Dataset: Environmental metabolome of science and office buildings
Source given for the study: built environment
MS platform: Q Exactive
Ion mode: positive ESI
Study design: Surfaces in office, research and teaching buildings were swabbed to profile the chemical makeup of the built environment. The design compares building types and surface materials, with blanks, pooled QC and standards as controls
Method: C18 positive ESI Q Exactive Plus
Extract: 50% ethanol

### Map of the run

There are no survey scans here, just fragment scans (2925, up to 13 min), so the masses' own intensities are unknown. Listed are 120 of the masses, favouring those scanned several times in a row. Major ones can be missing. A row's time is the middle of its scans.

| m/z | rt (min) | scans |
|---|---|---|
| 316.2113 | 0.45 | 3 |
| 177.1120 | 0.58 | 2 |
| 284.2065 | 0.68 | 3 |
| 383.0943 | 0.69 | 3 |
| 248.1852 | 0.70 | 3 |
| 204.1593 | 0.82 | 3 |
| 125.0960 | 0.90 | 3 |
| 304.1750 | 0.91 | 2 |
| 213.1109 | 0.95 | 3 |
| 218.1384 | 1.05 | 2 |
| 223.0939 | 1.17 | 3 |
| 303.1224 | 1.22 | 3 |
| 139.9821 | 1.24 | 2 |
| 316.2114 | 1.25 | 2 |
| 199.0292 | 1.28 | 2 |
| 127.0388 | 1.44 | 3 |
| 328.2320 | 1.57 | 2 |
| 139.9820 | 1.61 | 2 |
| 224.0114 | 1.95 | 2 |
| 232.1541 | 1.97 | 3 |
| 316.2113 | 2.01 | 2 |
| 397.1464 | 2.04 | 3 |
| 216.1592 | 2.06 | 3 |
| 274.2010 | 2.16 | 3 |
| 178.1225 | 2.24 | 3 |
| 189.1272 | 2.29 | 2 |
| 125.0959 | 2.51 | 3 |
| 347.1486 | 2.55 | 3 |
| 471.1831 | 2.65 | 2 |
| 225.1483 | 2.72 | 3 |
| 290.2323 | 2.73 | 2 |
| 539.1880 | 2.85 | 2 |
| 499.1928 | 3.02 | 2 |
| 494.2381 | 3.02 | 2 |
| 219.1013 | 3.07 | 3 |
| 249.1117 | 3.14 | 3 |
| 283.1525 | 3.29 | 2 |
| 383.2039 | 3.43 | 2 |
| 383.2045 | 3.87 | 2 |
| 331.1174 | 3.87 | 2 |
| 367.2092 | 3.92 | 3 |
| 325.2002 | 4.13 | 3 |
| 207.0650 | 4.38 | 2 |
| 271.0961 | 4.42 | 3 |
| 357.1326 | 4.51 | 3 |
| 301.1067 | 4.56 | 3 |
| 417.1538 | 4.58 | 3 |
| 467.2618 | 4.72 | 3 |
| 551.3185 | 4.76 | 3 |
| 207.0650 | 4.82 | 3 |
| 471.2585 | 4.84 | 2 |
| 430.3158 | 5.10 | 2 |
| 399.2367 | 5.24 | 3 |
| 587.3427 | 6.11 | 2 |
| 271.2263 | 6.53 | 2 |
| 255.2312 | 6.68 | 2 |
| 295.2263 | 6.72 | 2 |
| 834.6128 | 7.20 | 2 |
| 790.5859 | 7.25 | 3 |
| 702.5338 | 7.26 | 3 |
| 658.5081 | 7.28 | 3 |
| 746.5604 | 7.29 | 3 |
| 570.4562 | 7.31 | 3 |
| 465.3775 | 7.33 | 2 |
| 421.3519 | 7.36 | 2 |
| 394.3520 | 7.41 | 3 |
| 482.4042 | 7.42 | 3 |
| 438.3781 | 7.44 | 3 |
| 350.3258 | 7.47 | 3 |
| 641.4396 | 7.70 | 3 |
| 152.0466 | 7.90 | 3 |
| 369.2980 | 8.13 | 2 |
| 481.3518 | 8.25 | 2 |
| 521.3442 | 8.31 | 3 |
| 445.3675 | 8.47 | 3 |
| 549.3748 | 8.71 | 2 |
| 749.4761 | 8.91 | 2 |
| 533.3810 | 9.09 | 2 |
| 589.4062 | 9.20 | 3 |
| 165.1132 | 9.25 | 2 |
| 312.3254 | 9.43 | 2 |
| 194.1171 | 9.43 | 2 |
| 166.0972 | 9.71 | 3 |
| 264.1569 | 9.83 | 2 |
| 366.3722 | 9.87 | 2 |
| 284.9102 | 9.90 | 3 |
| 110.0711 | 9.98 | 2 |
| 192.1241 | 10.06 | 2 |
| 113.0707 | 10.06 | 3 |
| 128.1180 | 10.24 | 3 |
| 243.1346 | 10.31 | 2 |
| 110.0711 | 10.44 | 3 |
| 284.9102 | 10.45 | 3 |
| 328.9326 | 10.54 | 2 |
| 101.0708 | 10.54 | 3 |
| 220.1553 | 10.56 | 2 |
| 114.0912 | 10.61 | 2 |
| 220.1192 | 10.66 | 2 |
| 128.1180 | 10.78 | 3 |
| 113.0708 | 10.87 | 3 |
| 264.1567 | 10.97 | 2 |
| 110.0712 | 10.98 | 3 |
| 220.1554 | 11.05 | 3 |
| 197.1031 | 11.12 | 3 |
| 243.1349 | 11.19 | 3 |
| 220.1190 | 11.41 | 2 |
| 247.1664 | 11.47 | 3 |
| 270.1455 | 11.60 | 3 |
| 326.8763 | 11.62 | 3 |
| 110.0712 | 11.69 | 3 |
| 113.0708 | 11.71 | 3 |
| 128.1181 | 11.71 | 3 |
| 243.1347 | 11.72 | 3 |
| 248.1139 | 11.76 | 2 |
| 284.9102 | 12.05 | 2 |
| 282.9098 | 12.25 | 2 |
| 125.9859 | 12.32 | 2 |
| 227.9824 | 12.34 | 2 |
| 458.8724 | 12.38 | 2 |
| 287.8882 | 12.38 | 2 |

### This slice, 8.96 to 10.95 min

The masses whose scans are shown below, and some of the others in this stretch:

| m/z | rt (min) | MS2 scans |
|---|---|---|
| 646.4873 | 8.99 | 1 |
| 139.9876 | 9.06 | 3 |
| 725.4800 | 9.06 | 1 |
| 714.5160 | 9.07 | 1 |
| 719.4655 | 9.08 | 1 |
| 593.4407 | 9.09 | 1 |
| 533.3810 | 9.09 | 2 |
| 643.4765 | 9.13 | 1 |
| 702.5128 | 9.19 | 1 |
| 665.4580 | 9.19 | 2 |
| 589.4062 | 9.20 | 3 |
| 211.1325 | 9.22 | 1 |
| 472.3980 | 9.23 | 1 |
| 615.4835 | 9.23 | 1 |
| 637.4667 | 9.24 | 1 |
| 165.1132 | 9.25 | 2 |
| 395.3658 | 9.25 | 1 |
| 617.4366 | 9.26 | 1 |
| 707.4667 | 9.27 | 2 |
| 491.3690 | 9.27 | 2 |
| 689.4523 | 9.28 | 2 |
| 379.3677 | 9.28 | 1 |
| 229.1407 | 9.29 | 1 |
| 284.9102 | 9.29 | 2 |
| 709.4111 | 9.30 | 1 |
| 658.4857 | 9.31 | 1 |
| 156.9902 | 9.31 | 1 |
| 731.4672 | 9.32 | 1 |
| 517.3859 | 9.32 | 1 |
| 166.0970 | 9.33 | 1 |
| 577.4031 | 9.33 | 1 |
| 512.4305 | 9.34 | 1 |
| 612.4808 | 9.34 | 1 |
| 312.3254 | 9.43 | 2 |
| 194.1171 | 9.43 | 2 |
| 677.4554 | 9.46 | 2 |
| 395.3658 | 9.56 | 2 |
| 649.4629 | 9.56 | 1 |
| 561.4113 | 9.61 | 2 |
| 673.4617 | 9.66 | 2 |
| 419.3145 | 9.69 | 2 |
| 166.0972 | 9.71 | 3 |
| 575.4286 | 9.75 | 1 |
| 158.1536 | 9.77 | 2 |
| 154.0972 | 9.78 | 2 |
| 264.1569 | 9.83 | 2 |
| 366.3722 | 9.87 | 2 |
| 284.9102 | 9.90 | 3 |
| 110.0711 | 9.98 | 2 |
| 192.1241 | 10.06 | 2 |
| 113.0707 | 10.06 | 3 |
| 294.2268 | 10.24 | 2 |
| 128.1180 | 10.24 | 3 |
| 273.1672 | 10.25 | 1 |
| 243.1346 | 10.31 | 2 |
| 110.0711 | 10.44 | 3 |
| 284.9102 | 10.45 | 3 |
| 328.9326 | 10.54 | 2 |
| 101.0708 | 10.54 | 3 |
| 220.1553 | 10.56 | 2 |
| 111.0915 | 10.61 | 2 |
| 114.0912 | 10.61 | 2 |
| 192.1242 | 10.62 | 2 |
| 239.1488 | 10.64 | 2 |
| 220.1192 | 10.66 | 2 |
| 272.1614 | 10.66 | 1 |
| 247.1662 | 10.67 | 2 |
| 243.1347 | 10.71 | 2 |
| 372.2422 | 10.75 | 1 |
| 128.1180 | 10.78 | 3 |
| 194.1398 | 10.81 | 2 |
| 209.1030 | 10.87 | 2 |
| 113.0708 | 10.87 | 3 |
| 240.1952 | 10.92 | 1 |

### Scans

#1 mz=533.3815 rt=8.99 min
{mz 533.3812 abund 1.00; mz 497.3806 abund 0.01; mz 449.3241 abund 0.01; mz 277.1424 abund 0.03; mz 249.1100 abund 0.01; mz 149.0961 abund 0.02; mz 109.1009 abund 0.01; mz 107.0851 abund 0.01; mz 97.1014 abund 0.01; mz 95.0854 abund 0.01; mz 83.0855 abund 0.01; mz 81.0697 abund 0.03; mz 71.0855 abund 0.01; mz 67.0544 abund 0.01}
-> Ion C30H54NaO6+, likely [M+Na]+ of C30H54O6; structure open. A better scan would help confirm this. Estimated probability 0.85.
Annotated peaks: 67.0544 C5H7+; 71.0855 C5H11+; 81.0697 C6H9+; 83.0855 C6H11+; 95.0854 C7H11+; 97.1014 C7H13+; 107.0851 C8H11+; 109.1009 C8H13+; 149.0961 C10H13O+; 249.1100 C12H18NaO4+; 277.1424 C16H21O4+; 533.3812 C30H54NaO6+ precursor

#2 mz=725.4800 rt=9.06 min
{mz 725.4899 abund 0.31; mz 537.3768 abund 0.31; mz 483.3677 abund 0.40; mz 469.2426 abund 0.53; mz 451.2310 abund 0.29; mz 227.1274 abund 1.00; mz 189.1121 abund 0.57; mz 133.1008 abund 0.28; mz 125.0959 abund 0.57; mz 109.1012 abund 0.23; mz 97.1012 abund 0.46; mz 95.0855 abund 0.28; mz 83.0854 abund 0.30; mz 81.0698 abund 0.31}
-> By mass alone: 133.1008 C10H13+, 109.1012 C8H13+, 97.1012 C7H13+, 95.0855 C7H11+, 83.0854 C6H11+, 81.0698 C6H9+. Candidate ion formulas, none certain: C40H69O11+ 0.10.

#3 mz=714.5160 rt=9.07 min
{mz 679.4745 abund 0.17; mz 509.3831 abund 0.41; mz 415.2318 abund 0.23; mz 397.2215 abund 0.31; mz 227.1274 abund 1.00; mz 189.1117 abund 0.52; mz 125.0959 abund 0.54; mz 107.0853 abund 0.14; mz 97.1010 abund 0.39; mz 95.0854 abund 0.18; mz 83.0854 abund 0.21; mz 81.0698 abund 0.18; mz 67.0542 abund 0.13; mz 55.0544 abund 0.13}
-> Ion formula probably C39H72NO10+.
Annotated peaks: 55.0544 C4H7+; 67.0542 C5H7+; 81.0698 C6H9+; 83.0854 C6H11+; 95.0854 C7H11+; 97.1010 C7H13+; 107.0853 C8H11+; 189.1117 C9H17O4+; 227.1274 C12H19O4+; 397.2215 C21H33O7+; 415.2318 C21H35O8+; 509.3831 C30H53O6+

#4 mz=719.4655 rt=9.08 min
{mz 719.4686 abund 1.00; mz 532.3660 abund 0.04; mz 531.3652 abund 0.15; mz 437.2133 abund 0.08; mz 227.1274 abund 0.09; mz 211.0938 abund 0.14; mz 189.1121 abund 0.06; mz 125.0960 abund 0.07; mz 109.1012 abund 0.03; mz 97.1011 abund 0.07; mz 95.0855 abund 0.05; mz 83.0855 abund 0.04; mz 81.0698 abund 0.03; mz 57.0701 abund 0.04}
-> By mass alone: 109.1012 C8H13+, 97.1011 C7H13+, 95.0855 C7H11+, 83.0855 C6H11+, 81.0698 C6H9+, 57.0701 C4H9+.

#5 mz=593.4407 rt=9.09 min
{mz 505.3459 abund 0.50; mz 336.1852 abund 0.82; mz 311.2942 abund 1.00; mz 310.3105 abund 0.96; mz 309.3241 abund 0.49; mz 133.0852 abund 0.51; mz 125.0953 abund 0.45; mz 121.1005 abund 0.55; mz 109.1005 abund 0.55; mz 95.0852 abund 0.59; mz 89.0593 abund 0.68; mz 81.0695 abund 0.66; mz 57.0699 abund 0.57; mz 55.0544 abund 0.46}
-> Ion formula probably C35H61O7+. Estimated probability 0.59.
Ranked candidates: CCCCCCCCCCCCC(O)C1CCC(C(O)CCCCCC(=O)CC2CCC(CC3=CC(C)OC3=O)O2)O1 as [M+H]+ 6%; CCCCCCCCCCC(O)C1CCC(C(O)CCC(O)C2CCC(CCCCCC(O)CC3=CC(C)OC3=O)O2)O1 as [M+H-H2O]+ 5%; other 89%
Annotated peaks: 55.0544 C4H7+; 57.0699 C4H9+; 81.0695 C6H9+; 95.0852 C7H11+; 109.1005 C8H13+; 311.2942 C20H39O2+

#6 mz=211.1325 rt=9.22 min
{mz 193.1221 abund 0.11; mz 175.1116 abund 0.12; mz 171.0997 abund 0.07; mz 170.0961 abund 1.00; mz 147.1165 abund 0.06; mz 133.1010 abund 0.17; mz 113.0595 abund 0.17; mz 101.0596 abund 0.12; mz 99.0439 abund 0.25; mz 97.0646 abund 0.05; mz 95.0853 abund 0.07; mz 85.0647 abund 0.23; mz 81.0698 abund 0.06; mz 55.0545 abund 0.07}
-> Ion C12H19O3+, likely [M+H]+ of C12H18O3; structure open. Estimated probability 0.82.
Annotated peaks: 55.0545 C4H7+; 81.0698 C6H9+; 85.0647 C5H9O+; 95.0853 C7H11+; 97.0646 C6H9O+; 99.0439 C5H7O2+; 101.0596 C5H9O2+; 113.0595 C6H9O2+ (loss of C6H10O); 133.1010 C10H13+ (loss of C2H6O3); 147.1165 C11H15+ (loss of CH2O2 + H2O); 175.1116 C12H15O+ (loss of 2 H2O); 193.1221 C12H17O2+ (loss of H2O)

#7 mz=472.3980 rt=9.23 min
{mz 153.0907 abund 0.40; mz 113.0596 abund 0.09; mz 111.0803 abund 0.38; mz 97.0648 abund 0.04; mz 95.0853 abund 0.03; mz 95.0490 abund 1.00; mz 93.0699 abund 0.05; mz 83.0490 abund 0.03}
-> Candidate ion formulas, none certain: C27H54NO5+ 0.70. Assuming C27H54NO5+: assigned ions: 153.0907 C9H13O2+, 113.0596 C6H9O2+, 111.0803 C7H11O+, 95.0490 C6H7O+, 93.0699 C7H9+.

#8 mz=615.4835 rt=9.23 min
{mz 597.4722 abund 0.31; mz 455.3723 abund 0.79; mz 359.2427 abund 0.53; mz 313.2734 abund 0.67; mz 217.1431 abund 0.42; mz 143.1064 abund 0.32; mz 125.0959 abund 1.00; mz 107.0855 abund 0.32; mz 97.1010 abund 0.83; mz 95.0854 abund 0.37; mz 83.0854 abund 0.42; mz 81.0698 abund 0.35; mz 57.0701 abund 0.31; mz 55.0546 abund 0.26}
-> Ion formula probably C35H67O8+.
Annotated peaks: 55.0546 C4H7+; 57.0701 C4H9+; 81.0698 C6H9+; 83.0854 C6H11+; 95.0854 C7H11+; 97.1010 C7H13+; 107.0855 C8H11+; 143.1064 C8H15O2+; 217.1431 C11H21O4+; 313.2734 C19H37O3+; 359.2427 C19H35O6+; 455.3723 C27H51O5+; 597.4722 C35H65O7+ (loss of H2O)

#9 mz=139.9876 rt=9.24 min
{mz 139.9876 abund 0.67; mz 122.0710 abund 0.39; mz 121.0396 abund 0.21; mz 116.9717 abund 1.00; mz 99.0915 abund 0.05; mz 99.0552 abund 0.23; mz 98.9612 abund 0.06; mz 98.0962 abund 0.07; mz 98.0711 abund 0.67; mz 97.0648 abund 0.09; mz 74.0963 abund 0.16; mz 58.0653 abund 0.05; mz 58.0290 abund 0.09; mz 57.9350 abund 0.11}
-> Unassigned.

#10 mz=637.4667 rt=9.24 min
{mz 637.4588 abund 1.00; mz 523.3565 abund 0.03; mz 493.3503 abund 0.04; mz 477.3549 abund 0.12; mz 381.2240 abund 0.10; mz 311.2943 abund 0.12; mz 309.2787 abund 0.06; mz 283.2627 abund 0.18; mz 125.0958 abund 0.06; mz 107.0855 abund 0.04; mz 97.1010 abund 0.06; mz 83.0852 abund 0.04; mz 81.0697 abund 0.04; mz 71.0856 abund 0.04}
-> By mass alone: 107.0855 C8H11+, 97.1010 C7H13+, 83.0852 C6H11+, 81.0697 C6H9+, 71.0856 C5H11+.

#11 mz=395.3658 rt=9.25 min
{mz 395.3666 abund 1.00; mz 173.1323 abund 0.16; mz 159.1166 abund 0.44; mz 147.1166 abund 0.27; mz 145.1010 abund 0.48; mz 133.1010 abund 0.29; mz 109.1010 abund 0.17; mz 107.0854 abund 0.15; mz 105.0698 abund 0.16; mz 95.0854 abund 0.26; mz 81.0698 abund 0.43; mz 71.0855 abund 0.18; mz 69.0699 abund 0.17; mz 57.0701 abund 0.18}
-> Ion C29H47+, likely [M+H-2H2O]+ of C29H50O2; structure open. Estimated probability 0.86. Likely class: Steroids and steroid derivatives.
Annotated peaks: 57.0701 C4H9+; 69.0699 C5H9+; 71.0855 C5H11+; 81.0698 C6H9+; 95.0854 C7H11+; 105.0698 C8H9+; 107.0854 C8H11+; 109.1010 C8H13+; 133.1010 C10H13+; 145.1010 C11H13+; 147.1166 C11H15+; 159.1166 C12H15+; 173.1323 C13H17+; 395.3666 C29H47+ precursor

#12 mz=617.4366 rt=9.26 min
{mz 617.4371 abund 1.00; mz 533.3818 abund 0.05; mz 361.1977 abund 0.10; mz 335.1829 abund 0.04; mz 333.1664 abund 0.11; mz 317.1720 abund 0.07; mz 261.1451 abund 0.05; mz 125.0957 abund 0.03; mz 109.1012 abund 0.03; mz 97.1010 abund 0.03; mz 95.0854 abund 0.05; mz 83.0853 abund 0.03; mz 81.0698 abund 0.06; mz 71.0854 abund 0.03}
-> By mass alone: 109.1012 C8H13+, 97.1010 C7H13+, 95.0854 C7H11+, 83.0853 C6H11+, 81.0698 C6H9+, 71.0854 C5H11+.

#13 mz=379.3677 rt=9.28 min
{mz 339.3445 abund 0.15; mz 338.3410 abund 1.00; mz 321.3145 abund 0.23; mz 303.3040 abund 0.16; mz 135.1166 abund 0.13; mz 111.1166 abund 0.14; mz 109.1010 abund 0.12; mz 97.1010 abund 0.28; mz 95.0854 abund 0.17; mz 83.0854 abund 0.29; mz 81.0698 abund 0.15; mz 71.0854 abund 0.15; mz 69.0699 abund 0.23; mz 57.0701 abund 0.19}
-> Ion formula probably C24H47N2O+. This ion alone may not settle the call. Estimated probability 0.80.
Annotated peaks: 57.0701 C4H9+; 69.0699 C5H9+; 71.0854 C5H11+; 81.0698 C6H9+; 83.0854 C6H11+; 95.0854 C7H11+; 97.1010 C7H13+; 109.1010 C8H13+; 111.1166 C8H15+; 135.1166 C10H15+; 303.3040 C22H39+ (loss of C2H8N2O); 321.3145 C22H41O+ (loss of C2H6N2); 338.3410 C22H44NO+ (loss of C2H3N)

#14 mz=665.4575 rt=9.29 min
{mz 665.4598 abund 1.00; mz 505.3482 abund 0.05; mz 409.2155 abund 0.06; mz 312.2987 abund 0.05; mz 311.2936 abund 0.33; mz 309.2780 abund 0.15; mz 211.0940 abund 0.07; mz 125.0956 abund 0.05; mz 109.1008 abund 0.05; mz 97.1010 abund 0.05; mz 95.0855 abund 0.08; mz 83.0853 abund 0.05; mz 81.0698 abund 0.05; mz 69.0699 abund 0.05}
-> Ion formula probably C36H66NaO9+.
Annotated peaks: 69.0699 C5H9+; 81.0698 C6H9+; 83.0853 C6H11+; 95.0855 C7H11+; 97.1010 C7H13+; 109.1008 C8H13+; 211.0940 C9H16NaO4+; 309.2780 C20H37O2+; 311.2936 C20H39O2+; 505.3482 C28H50NaO6+; 665.4598 C36H66NaO9+ precursor

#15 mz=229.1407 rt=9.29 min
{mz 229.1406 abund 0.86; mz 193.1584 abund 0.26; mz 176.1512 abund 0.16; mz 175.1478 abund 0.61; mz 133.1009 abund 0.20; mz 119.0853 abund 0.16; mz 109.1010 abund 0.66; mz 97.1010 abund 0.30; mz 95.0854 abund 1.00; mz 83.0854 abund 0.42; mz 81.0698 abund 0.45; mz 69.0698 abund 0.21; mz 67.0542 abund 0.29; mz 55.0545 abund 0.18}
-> No annotation.

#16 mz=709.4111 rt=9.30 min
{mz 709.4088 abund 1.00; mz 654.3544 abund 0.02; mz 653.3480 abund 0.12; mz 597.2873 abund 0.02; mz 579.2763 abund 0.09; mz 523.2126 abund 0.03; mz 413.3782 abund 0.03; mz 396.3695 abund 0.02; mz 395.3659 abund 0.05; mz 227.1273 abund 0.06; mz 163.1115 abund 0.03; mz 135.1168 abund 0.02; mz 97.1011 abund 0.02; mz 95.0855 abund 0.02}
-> Neutral losses: C4H8 to 653.3480. By mass alone: 163.1115 C11H15O+, 135.1168 C10H15+, 97.1011 C7H13+, 95.0855 C7H11+. Candidate ion formulas, none certain: C33H61N2O14+ 0.16.

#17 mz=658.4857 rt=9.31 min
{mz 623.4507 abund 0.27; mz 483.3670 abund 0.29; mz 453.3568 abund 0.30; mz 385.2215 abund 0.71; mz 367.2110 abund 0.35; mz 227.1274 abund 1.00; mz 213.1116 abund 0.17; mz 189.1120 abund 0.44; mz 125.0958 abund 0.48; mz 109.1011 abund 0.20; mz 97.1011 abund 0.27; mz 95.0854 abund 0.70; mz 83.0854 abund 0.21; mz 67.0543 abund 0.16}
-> Ion formula probably C36H68NO9+.
Annotated peaks: 67.0543 C5H7+; 83.0854 C6H11+; 95.0854 C7H11+; 97.1011 C7H13+; 109.1011 C8H13+; 189.1120 C9H17O4+; 213.1116 C11H17O4+; 227.1274 C12H19O4+; 385.2215 C20H33O7+; 453.3568 C27H49O5+; 483.3670 C28H51O6+; 623.4507 C36H63O8+ (loss of H2O + NH3)

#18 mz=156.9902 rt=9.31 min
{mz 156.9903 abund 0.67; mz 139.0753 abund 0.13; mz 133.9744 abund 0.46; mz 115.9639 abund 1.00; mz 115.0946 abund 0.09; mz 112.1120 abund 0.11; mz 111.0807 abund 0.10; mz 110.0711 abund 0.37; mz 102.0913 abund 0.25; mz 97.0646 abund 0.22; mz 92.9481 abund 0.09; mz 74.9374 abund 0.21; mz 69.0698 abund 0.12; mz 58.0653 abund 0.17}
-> Reads as inorganic or metal-containing ion. A better scan would help confirm this. Estimated probability 0.78.

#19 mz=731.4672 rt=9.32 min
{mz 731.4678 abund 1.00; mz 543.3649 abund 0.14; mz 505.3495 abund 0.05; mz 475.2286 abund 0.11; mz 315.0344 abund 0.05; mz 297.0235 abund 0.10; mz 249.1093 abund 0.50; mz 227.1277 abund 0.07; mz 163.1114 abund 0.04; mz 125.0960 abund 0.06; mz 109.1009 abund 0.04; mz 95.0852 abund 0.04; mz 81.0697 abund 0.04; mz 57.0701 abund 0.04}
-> Ion formula probably C40H68NaO10+. This ion alone may not settle the call. Estimated probability 0.67.
Annotated peaks: 57.0701 C4H9+; 81.0697 C6H9+; 95.0852 C7H11+; 109.1009 C8H13+; 163.1114 C11H15O+; 227.1277 C12H19O4+; 249.1093 C12H18NaO4+; 297.0235 C12H9O9+; 315.0344 C12H11O10+; 475.2286 C24H36NaO8+; 505.3495 C28H50NaO6+; 543.3649 C31H52NaO6+; 731.4678 C40H68NaO10+ precursor

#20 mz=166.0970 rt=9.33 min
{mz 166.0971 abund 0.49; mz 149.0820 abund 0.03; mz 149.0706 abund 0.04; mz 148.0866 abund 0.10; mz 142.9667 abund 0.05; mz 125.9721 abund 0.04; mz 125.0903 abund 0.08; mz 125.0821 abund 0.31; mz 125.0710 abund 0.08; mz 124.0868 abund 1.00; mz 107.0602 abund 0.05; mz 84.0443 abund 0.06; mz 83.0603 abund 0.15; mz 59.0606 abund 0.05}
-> Ion C8H12N3O+, likely [M+H]+ of C8H11N3O; structure open. Estimated probability 0.89.
Ranked candidates for C8H11N3O [M+H]+: N-(2,5-dimethylpyrimidin-4-yl)acetamide, CC(=O)Nc1nc(C)ncc1C (in silico) 9%; CC(=O)Nc1cnc(C)nc1C (in silico) 4%; CC(=O)Nc1nc(C)cnc1C (in silico) 4%; other 83%
Annotated peaks: 59.0606 C2H7N2+; 83.0603 C4H7N2+ (loss of C4H5NO); 84.0443 C4H6NO+ (loss of C4H6N2); 107.0602 C6H7N2+ (loss of C2H5NO); 124.0868 C6H10N3+ (loss of C2H2O); 125.0710 C6H9N2O+ (loss of C2H3N); 148.0866 C8H10N3+ (loss of H2O); 166.0971 C8H12N3O+ precursor

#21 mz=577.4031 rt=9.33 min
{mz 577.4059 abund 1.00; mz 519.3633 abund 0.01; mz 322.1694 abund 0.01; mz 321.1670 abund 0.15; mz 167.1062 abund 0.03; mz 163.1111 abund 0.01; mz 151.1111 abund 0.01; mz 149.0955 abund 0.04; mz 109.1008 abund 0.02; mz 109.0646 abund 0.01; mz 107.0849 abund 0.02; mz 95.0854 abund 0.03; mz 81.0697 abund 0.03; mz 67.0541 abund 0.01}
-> By mass alone: 163.1111 C11H15O+, 151.1111 C10H15O+, 149.0955 C10H13O+, 109.1008 C8H13+, 109.0646 C7H9O+, 107.0849 C8H11+, 95.0854 C7H11+, 81.0697 C6H9+, 67.0541 C5H7+.

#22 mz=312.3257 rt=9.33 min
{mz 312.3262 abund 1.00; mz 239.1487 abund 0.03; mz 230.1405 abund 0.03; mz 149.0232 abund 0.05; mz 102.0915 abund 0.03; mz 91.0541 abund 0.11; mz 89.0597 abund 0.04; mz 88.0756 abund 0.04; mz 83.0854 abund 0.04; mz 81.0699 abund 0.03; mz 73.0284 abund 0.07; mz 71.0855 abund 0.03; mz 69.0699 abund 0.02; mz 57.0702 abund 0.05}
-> Ion formula C20H42NO+; adduct and structure open. May be an in-source fragment.

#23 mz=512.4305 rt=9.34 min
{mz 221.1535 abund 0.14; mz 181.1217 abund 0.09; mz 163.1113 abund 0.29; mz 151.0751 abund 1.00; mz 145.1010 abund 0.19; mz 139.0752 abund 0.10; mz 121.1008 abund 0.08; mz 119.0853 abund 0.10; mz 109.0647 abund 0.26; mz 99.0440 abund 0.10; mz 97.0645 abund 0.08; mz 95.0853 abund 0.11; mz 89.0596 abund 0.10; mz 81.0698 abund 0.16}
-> Ion formula probably C30H58NO5+. A better scan would help confirm this. Estimated probability 0.76.
Annotated peaks: 81.0698 C6H9+; 95.0853 C7H11+; 97.0645 C6H9O+; 99.0440 C5H7O2+; 109.0647 C7H9O+; 119.0853 C9H11+; 139.0752 C8H11O2+; 145.1010 C11H13+; 151.0751 C9H11O2+; 163.1113 C11H15O+; 181.1217 C11H17O2+; 221.1535 C14H21O2+

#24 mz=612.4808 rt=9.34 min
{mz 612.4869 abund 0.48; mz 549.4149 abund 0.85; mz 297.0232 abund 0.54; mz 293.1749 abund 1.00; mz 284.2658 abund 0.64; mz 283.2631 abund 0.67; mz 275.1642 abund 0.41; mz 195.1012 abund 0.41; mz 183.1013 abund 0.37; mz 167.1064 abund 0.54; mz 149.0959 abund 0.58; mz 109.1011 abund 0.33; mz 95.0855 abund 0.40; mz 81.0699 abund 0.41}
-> Ion C35H66NO7+, likely [M+NH4]+ of C35H62O7; structure open. Estimated probability 0.77.
Annotated peaks: 81.0699 C6H9+; 95.0855 C7H11+; 109.1011 C8H13+; 149.0959 C10H13O+; 167.1064 C10H15O2+; 183.1013 C10H15O3+; 195.1012 C11H15O3+; 275.1642 C17H23O3+; 283.2631 C18H35O2+; 293.1749 C17H25O4+; 549.4149 C33H57O6+; 612.4869 C35H66NO7+ precursor

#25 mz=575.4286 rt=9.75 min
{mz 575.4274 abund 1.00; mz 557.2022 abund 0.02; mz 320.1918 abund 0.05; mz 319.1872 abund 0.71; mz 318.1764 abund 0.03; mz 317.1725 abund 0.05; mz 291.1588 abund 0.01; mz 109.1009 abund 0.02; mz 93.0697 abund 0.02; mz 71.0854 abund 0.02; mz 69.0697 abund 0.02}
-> Ion C33H60NaO6+, likely [M+Na]+ of C33H60O6; structure open. Estimated probability 0.96.
Annotated peaks: 317.1725 C17H26NaO4+; 319.1872 C17H28NaO4+; 575.4274 C33H60NaO6+ precursor

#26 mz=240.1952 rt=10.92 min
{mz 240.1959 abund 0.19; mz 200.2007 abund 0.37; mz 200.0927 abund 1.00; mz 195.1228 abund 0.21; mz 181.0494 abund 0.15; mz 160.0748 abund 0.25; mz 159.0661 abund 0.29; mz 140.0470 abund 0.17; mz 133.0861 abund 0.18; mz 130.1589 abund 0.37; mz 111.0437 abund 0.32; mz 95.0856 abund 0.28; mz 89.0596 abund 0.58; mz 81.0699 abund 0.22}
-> Ion formula C14H26NO2+; adduct and structure open.

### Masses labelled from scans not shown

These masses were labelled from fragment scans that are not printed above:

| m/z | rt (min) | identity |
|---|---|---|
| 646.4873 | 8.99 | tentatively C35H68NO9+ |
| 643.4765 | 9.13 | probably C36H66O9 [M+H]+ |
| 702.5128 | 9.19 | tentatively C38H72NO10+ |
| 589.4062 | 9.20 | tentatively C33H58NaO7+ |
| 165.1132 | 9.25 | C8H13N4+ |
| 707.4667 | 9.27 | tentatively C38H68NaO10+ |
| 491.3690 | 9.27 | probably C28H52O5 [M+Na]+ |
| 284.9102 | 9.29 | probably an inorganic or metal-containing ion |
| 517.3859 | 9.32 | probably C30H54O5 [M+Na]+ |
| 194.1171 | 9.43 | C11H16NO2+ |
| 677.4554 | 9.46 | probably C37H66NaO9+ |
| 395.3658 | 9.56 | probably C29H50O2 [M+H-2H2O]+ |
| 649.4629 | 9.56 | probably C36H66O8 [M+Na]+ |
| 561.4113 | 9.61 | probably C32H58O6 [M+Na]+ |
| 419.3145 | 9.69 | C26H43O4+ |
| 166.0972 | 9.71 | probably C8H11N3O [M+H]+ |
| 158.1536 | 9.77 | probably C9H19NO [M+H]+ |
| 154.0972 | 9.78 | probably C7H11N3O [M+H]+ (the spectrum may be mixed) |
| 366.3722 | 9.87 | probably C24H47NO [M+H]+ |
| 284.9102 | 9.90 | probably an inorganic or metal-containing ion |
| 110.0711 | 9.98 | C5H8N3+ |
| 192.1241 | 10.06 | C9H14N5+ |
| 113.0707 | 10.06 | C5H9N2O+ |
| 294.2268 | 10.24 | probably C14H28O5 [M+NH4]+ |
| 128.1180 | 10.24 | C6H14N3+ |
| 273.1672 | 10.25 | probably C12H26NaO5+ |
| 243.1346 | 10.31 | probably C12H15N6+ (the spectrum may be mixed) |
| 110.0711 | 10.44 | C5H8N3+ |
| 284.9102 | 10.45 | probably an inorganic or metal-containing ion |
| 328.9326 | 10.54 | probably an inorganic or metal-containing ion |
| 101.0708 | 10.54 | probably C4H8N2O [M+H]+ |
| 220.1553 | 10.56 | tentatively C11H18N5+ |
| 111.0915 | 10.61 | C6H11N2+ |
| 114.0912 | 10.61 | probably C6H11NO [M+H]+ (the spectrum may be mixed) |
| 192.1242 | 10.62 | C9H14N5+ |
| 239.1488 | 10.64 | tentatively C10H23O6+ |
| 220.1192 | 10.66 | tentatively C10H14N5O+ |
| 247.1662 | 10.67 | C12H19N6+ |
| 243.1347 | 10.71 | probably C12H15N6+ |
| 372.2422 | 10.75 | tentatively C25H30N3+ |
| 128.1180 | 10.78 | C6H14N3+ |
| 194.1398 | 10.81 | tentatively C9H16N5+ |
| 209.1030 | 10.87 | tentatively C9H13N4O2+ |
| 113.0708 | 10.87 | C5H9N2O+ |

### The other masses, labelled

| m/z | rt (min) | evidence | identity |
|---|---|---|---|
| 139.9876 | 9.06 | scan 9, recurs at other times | unlabelled (perhaps background, or a peak's tail) |
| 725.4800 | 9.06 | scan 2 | unlabelled |
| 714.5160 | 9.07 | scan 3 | tentatively C39H72NO10+ |
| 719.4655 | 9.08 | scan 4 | unlabelled |
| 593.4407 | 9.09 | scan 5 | tentatively C35H61O7+ |
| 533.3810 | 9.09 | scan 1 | probably C30H54O6 [M+Na]+ |
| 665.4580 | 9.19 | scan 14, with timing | probably [M+Na]+ of the molecule that gives 643.4765 (C36H66O9) |
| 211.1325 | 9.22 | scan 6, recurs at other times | probably C12H18O3 [M+H]+ (perhaps background, or a peak's tail) |
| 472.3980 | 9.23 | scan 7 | unlabelled |
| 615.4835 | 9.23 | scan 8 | tentatively C35H67O8+ |
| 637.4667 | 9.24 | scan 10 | unlabelled |
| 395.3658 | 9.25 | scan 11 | probably C29H50O2 [M+H-2H2O]+ |
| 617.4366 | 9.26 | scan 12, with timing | probably [M+Na]+ of the molecule that gives 612.4808 (C35H62O7) |
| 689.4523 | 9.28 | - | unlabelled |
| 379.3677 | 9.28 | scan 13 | tentatively C24H47N2O+ |
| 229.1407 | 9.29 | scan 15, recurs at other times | unlabelled (perhaps background, or a peak's tail) |
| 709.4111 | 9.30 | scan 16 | unlabelled |
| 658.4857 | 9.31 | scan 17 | tentatively C36H68NO9+ |
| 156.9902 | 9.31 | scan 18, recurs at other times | probably an inorganic or metal-containing ion (perhaps background, or a peak's tail) |
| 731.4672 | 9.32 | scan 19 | tentatively C40H68NaO10+ |
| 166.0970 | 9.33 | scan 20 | probably C8H11N3O [M+H]+ |
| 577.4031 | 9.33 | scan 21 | unlabelled |
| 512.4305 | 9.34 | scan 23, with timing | probably [M+NH4]+ of the molecule that gives 517.3859 (C30H54O5) |
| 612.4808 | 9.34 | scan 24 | probably C35H62O7 [M+NH4]+ |
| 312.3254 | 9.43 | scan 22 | probably C20H42NO+ |
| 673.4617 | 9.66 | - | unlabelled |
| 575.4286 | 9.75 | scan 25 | probably C33H60O6 [M+Na]+ |
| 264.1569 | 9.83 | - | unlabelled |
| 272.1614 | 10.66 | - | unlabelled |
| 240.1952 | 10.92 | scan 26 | probably C14H26NO2+ |

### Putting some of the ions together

- At 9.13 min, 2 masses probably come from one molecule, C36H66O9: 643.4765 [M+H]+ and 665.4580 [M+Na]+.
- At 9.32 min, 2 masses probably come from one molecule, C30H54O5: 517.3859 [M+Na]+ and 512.4305 [M+NH4]+.
- At 9.34 min, 2 masses probably come from one molecule, C35H62O7: 612.4808 [M+NH4]+ and 617.4366 [M+Na]+.